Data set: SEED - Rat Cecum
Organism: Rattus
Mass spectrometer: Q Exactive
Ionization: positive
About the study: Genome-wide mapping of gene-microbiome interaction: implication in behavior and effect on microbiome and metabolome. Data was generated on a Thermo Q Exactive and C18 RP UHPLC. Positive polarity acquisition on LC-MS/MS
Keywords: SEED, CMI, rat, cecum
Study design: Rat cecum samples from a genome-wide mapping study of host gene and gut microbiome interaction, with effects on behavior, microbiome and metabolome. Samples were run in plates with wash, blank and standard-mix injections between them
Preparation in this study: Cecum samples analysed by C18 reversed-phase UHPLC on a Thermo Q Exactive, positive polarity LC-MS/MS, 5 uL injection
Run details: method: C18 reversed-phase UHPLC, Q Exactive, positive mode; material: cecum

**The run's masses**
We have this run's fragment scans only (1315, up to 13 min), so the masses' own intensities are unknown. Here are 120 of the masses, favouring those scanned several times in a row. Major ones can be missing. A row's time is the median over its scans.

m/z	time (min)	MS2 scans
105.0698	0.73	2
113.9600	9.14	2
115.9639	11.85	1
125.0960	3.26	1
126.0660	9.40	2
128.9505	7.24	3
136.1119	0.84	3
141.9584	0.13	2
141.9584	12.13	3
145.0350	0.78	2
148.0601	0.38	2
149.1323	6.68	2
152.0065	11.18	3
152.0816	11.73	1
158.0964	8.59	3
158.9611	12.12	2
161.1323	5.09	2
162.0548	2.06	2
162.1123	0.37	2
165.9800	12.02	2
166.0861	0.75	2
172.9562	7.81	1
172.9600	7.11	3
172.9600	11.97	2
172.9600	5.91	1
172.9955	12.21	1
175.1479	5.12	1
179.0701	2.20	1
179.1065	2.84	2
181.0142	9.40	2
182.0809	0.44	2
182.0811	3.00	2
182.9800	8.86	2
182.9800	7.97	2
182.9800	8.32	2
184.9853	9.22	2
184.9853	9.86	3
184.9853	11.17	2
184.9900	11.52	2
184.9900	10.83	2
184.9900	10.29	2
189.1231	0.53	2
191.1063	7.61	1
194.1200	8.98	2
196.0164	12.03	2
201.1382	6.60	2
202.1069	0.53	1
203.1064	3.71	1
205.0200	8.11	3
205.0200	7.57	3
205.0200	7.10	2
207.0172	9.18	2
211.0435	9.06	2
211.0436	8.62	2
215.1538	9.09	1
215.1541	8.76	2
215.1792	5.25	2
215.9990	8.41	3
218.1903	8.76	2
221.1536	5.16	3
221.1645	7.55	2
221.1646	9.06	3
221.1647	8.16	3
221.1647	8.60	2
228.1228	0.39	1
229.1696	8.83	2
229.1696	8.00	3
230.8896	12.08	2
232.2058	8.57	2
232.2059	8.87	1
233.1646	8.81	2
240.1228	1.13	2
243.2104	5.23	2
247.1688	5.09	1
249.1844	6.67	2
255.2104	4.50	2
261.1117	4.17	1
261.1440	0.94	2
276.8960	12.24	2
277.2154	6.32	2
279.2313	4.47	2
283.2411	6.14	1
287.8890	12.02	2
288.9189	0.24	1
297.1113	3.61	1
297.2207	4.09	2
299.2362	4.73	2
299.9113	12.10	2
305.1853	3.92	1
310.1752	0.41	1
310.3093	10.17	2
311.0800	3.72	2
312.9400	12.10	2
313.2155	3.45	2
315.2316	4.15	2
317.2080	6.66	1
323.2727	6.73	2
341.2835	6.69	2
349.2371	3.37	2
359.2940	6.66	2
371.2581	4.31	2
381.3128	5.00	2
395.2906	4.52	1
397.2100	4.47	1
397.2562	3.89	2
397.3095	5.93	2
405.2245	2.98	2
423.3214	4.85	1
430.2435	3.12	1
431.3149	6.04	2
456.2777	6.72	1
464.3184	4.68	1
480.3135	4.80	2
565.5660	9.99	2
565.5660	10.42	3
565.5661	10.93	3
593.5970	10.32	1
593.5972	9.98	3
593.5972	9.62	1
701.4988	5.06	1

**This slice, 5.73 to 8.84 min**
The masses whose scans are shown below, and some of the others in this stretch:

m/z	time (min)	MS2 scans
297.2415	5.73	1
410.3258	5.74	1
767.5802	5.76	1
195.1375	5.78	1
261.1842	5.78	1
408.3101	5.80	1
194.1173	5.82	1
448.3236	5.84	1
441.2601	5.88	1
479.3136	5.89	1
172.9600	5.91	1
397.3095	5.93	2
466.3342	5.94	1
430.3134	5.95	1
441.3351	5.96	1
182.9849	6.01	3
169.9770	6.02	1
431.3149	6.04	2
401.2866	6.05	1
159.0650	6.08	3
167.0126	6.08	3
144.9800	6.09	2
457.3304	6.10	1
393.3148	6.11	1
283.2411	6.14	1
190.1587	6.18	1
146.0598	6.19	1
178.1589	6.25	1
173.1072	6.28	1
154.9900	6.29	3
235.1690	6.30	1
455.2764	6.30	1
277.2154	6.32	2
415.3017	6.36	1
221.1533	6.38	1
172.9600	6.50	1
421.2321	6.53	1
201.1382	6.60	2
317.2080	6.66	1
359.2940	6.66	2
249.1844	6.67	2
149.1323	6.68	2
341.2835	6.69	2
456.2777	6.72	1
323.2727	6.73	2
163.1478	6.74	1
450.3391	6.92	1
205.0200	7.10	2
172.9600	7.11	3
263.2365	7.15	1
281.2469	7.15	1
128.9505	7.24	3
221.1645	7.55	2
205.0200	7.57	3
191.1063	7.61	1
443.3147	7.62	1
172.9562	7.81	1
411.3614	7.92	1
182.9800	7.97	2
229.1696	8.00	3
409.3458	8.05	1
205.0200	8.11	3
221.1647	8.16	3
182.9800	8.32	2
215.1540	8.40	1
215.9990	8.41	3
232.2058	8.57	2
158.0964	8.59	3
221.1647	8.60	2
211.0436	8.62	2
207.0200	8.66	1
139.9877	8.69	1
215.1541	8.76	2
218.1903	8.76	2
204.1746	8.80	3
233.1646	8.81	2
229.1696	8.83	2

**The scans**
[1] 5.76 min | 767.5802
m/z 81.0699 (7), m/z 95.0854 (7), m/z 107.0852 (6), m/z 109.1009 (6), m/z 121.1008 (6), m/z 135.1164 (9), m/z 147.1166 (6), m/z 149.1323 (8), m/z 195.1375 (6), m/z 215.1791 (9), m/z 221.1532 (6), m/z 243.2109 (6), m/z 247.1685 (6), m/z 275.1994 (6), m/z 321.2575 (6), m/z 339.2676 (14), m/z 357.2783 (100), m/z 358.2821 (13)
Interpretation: Tentatively CC(CCC(=O)OC1CCC2(C)C(CCC3C2CC(O)C2(C)C(C(C)CCC(=O)O)CCC32)C1)C1CCC2C3CCC4CC(O)CCC4(C)C3CC(O)C12C or a related isomer (C48H78O7, [M+H]+). Class: Steroids and steroid derivatives.
Annotated peaks:
- 81.0699 C6H9+
- 95.0854 C7H11+
- 107.0852 C8H11+
- 109.1009 C8H13+
- 121.1008 C9H13+
- 135.1164 C10H15+
- 147.1166 C11H15+
- 149.1323 C11H17+
- 195.1375 C12H19O2+
- 215.1791 C16H23+
- 221.1532 C14H21O2+
- 243.2109 C18H27+
- 247.1685 C16H23O2+
- 275.1994 C18H27O2+
- 321.2575 C24H33+
- 339.2676 C24H35O+
- 357.2783 C24H37O2+

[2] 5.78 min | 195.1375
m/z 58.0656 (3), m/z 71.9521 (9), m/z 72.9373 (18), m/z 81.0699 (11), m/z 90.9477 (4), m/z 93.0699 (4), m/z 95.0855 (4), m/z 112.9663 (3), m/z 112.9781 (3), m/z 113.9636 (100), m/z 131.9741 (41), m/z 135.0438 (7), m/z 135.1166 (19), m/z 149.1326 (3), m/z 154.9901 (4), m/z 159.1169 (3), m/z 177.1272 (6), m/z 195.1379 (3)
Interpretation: C12H19O2+; most likely C12H18O2 as [M+H]+. No structure assigned. Some main peaks are unassigned, so the spectrum may be mixed.

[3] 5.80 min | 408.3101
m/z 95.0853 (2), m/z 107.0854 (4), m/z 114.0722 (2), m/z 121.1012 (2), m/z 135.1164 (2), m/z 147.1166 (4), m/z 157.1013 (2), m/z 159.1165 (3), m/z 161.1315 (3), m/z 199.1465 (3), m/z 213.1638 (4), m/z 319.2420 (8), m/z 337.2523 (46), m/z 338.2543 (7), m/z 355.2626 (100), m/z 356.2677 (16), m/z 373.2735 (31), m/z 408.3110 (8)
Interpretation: C24H42NO4+; most likely C24H38O4 as [M+NH4]+. No structure assigned. Class: Steroids and steroid derivatives.
Structure candidates for C24H38O4 [M+NH4]+, most likely first:
- 12alpha-hydroxy-3-oxo-5beta-cholan-24-oate, CC(CCC(=O)O)C1CCC2C3CCC4CC(=O)CCC4(C)C3CC(O)C12C (28%)
- 7alpha-hydroxy-3-oxo-5beta-cholan-24-oate, CC(CCC(=O)O)C1CCC2C3C(O)CC4CC(=O)CCC4(C)C3CCC12C (21%)
- CC(CCC(=O)O)C1CCC2C3CC(=O)C4CC(O)CCC4(C)C3CCC12C (3%)
- other (48%)
Annotated peaks:
- 319.2420 C24H31+
- 337.2523 C24H33O+
- 355.2626 C24H35O2+
- 373.2735 C24H37O3+
- 408.3110 precursor

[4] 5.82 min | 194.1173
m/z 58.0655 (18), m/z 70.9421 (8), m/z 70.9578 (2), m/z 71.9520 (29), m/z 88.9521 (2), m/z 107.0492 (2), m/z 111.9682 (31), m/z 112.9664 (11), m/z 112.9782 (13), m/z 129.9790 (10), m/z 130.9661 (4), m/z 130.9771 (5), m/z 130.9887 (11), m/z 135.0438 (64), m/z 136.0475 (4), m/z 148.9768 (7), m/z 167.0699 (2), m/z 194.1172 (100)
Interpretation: C11H16NO2+; most likely C11H16NO2 as [M]+. No structure assigned.

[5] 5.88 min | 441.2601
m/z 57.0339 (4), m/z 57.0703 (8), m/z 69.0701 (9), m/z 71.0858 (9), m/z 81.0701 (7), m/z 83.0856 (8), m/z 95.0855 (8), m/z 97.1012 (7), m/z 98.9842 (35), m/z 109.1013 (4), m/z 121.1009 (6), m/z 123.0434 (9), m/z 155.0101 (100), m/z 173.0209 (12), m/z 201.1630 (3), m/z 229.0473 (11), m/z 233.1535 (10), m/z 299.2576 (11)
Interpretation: A weak lead: LPG O-14:1, C20H41O8P, [M+H]+.
Annotated peaks:
- 57.0703 C4H9+
- 69.0701 C5H9+
- 71.0858 C5H11+
- 81.0701 C6H9+
- 83.0856 C6H11+
- 95.0855 C7H11+
- 97.1012 C7H13+
- 98.9842 H4O4P+
- 121.1009 C9H13+
- 123.0434 C7H7O2+
- 155.0101 C3H8O5P+
- 173.0209 C3H10O6P+
- 229.0473 C6H14O7P+
- 233.1535 C15H21O2+
- 299.2576 C18H35O3+

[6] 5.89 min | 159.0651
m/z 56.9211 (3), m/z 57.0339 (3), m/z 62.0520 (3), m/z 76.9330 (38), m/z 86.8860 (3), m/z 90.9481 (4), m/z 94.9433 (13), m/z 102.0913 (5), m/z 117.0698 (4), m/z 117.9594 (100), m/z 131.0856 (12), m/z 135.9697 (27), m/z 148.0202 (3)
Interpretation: Reads as inorganic or metal-containing ion.

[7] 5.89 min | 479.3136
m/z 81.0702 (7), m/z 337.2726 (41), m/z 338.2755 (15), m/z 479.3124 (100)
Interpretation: Tentative composition C29H44NaO4+. Another ion of the same compound would help confirm this.
Annotated peaks:
- 81.0702 C6H9+
- 337.2726 C21H37O3+
- 479.3124 precursor

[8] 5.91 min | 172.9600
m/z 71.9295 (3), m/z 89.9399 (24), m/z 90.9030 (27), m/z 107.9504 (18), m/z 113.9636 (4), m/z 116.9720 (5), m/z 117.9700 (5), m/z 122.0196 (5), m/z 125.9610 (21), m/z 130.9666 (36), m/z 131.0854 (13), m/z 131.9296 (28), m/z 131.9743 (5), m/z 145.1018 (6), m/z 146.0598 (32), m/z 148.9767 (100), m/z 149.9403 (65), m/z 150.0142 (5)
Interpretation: Reads as inorganic or metal-containing ion.

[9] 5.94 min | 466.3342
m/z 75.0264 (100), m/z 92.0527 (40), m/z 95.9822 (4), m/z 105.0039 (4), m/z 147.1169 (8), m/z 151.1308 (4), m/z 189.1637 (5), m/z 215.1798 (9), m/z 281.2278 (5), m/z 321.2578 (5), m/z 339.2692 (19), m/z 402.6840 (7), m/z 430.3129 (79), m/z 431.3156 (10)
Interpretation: Tentatively CSCCNC(=O)CCC(C)C1CCC2C3CCC4CC(O)CCC4(C)C3CC(O)C12C or a related isomer (C27H47NO3S, [M+H]+). Class: Steroids and steroid derivatives.
Structure candidates for C27H47NO3S [M+H]+, most likely first:
- CSCCNC(=O)CCC(C)C1CCC2C3CCC4CC(O)CCC4(C)C3CC(O)C12C (39%)
- CSCCNC(=O)CCC(C)C1CCC2C3C(O)CC4CC(O)CCC4(C)C3CCC12C (19%)
- other (42%)
Annotated peaks:
- 75.0264 C3H7S+
- 92.0527 C3H10NS+
- 147.1169 C11H15+
- 189.1637 C14H21+
- 215.1798 C16H23+
- 321.2578 C24H33+
- 430.3129 C27H44NOS+

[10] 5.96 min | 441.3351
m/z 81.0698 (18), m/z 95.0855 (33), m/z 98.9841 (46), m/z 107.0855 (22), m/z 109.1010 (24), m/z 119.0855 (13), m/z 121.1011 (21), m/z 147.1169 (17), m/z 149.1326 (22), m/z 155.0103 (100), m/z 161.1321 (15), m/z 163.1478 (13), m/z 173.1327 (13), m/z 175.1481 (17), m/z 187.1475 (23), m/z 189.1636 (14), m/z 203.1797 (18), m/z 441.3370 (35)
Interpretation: Composition C29H45O3+; not identified further. A better scan would help confirm this.
Annotated peaks:
- 81.0698 C6H9+
- 95.0855 C7H11+
- 107.0855 C8H11+
- 109.1010 C8H13+
- 119.0855 C9H11+
- 121.1011 C9H13+
- 147.1169 C11H15+
- 149.1326 C11H17+
- 161.1321 C12H17+
- 163.1478 C12H19+
- 173.1327 C13H17+
- 175.1481 C13H19+
- 187.1475 C14H19+
- 189.1636 C14H21+
- 203.1797 C15H23+
- 441.3370 precursor

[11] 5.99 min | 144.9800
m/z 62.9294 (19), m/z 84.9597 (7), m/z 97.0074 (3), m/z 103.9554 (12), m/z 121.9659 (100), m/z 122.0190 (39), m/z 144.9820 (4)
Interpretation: Reads as inorganic or metal-containing ion.

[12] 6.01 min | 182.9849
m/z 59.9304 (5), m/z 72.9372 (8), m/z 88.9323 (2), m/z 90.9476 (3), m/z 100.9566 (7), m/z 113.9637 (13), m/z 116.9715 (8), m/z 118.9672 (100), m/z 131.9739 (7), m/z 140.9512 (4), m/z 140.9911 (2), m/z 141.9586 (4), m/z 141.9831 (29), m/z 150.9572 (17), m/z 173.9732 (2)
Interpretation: Reads as inorganic or metal-containing ion.

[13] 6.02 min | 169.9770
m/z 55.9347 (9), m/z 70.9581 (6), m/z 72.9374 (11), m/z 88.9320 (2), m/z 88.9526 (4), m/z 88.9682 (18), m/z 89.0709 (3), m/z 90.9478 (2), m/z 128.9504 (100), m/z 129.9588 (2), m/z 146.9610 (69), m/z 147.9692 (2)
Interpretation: Reads as inorganic or metal-containing ion.

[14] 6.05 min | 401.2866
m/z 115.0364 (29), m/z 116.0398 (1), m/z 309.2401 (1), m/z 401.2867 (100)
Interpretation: Tentative composition C20H42NaO6+.
Annotated peaks:
- 115.0364 C3H8NaO3+
- 401.2867 precursor

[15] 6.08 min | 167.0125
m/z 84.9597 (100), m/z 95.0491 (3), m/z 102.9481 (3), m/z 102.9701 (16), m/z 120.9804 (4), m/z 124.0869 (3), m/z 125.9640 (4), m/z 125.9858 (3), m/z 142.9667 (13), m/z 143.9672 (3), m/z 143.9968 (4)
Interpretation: Reads as inorganic or metal-containing ion.

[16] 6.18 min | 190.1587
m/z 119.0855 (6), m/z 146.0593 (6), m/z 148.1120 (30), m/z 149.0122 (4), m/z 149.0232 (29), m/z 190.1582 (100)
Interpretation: Tentative composition C13H20N+.

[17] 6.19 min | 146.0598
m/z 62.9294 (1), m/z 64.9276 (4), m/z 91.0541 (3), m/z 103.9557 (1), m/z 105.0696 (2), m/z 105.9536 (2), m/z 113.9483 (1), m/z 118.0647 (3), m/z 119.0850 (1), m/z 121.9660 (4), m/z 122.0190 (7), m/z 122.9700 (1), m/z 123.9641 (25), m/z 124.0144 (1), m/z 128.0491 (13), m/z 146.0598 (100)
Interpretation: Composition C9H8NO+; not identified further.

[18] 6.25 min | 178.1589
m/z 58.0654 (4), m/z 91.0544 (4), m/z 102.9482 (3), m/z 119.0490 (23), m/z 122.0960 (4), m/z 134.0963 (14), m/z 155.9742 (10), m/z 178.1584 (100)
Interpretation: Tentative composition C12H20N+.

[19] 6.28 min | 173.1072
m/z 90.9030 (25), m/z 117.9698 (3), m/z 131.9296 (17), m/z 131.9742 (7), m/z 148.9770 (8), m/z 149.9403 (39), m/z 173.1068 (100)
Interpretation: Reads as inorganic or metal-containing ion.

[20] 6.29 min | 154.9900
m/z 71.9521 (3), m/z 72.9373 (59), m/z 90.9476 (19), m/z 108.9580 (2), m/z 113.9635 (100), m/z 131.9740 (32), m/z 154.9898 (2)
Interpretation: Reads as inorganic or metal-containing ion.

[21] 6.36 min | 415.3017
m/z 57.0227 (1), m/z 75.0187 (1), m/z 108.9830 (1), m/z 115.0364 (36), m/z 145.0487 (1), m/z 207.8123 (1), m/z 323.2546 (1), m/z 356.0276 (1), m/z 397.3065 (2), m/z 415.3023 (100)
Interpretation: Tentative composition C21H44NaO6+. A better scan would help confirm this.
Annotated peaks:
- 115.0364 C3H8NaO3+
- 415.3023 precursor

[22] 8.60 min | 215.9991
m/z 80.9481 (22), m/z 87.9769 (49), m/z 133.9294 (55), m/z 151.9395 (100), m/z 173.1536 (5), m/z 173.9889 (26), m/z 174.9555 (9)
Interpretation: Reads as inorganic or metal-containing ion.

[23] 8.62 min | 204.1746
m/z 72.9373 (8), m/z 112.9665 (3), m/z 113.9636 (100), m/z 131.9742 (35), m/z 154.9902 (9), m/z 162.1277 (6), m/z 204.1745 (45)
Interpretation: Tentative composition C14H22N+. This spectrum alone may not be enough to confirm it. Some main peaks are unassigned, so the spectrum may be mixed.

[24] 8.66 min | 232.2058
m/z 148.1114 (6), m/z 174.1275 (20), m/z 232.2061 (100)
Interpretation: C16H26N+; most likely C16H25N as [M+H]+. No structure assigned.
Annotated peaks:
- 148.1114 C10H14N+
- 174.1275 C12H16N+
- 232.2061 precursor

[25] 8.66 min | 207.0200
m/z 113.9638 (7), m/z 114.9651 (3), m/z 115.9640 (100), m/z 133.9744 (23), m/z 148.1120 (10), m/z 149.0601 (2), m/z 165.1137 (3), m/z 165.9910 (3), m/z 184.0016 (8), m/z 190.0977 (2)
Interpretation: Reads as inorganic or metal-containing ion.

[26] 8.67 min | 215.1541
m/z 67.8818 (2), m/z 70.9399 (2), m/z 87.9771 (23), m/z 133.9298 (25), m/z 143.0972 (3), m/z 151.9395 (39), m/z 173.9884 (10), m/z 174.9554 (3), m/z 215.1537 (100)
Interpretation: Reads as inorganic or metal-containing ion.

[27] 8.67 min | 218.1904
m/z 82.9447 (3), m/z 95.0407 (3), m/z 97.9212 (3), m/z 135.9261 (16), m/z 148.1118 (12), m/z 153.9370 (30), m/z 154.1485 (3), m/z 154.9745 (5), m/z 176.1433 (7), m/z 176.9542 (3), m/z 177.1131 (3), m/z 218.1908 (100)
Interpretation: Reads as inorganic or metal-containing ion. A better scan would help confirm this.

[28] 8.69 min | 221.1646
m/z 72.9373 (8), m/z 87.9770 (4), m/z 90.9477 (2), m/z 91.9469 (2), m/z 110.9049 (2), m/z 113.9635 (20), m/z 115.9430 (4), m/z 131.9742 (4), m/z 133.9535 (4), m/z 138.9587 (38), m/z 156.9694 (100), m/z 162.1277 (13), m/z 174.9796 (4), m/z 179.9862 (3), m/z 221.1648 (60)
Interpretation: Reads as inorganic or metal-containing ion.

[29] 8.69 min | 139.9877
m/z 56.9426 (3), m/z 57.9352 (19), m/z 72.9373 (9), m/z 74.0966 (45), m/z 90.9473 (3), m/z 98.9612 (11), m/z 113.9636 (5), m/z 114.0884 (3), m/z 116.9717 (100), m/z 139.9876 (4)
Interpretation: Reads as inorganic or metal-containing ion.

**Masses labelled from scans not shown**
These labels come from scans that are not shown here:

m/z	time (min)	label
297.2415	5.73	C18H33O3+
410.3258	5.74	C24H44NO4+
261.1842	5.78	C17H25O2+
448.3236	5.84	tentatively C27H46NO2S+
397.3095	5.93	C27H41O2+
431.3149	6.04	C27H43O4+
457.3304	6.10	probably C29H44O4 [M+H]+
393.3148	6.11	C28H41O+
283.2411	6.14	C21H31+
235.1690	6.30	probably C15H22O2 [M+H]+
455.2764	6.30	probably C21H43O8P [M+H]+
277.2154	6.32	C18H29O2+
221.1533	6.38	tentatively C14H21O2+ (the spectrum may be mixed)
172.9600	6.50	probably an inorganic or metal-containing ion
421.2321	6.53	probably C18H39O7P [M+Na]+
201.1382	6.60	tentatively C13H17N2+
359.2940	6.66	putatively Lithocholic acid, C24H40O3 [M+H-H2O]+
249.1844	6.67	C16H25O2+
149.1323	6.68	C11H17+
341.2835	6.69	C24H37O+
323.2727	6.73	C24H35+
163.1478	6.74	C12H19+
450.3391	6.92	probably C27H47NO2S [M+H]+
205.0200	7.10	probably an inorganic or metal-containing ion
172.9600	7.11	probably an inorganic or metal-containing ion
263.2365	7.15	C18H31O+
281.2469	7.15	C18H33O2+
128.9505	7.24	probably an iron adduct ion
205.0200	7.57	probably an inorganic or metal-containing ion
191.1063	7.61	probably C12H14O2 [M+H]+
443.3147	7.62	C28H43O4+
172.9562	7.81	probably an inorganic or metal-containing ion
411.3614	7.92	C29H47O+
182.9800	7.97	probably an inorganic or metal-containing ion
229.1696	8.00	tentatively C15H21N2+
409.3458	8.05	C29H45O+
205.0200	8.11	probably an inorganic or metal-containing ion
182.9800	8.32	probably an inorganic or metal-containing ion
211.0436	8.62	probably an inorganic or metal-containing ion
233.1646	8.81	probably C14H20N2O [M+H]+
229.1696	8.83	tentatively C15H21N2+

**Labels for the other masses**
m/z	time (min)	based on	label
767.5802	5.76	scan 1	tentatively CC(CCC(=O)OC1CCC2(C)C(CCC3C2CC(O)C2(C)C(C(C)CCC(=O)O)CCC32)C1)C1CCC2C3CCC4CC(O)CCC4(C)C3CC(O)C12C or an isomer, C48H78O7 [M+H]+
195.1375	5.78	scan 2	probably C12H18O2 [M+H]+ (the spectrum may be mixed)
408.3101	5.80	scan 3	probably C24H38O4 [M+NH4]+
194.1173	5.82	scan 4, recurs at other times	probably C11H16NO2 [M]+ (perhaps background, or a peak's tail)
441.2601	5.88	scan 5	tentatively LPG O-14:1, C20H41O8P [M+H]+
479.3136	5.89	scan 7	tentatively C29H44NaO4+
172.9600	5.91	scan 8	probably an inorganic or metal-containing ion
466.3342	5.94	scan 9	tentatively CSCCNC(=O)CCC(C)C1CCC2C3CCC4CC(O)CCC4(C)C3CC(O)C12C or an isomer, C27H47NO3S [M+H]+
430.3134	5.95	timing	probably [M+H-2H2O]+ of the molecule that gives 466.3342 (C27H47NO3S)
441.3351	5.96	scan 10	probably C29H45O3+
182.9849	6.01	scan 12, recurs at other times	probably an inorganic or metal-containing ion (perhaps background, or a peak's tail)
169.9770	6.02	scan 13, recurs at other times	probably an inorganic or metal-containing ion (perhaps background, or a peak's tail)
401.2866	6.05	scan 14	tentatively C20H42NaO6+
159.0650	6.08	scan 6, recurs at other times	probably an inorganic or metal-containing ion (perhaps background, or a peak's tail)
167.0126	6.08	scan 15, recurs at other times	probably an inorganic or metal-containing ion (perhaps background, or a peak's tail)
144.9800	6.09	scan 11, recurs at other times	probably an inorganic or metal-containing ion (perhaps background, or a peak's tail)
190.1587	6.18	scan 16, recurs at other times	tentatively C13H20N+ (perhaps background, or a peak's tail)
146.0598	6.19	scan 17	probably C9H8NO+
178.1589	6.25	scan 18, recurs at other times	tentatively C12H20N+ (perhaps background, or a peak's tail)
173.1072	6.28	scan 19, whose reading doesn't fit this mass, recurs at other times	unknown (perhaps background, or a peak's tail)
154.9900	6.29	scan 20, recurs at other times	probably an inorganic or metal-containing ion (perhaps background, or a peak's tail)
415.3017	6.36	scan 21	tentatively C21H44NaO6+
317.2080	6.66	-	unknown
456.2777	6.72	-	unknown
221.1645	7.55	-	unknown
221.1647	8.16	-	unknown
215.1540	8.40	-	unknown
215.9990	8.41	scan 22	probably an inorganic or metal-containing ion
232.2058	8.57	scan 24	probably C16H25N [M+H]+
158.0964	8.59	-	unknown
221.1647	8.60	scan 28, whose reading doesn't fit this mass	unknown
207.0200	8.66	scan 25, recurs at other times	probably an inorganic or metal-containing ion (perhaps background, or a peak's tail)
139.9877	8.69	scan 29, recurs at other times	probably an inorganic or metal-containing ion (perhaps background, or a peak's tail)
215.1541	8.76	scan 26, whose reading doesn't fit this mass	unknown
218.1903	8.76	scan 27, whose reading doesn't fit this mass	unknown
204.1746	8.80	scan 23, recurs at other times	tentatively C14H22N+ (the spectrum may be mixed) (perhaps background, or a peak's tail)

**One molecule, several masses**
- At 5.94 min, 2 masses probably come from one molecule, tentatively CSCCNC(=O)CCC(C)C1CCC2C3CCC4CC(O)CCC4(C)C3CC(O)C12C or an isomer (C27H47NO3S): 466.3342 [M+H]+ and 430.3134 [M+H-2H2O]+.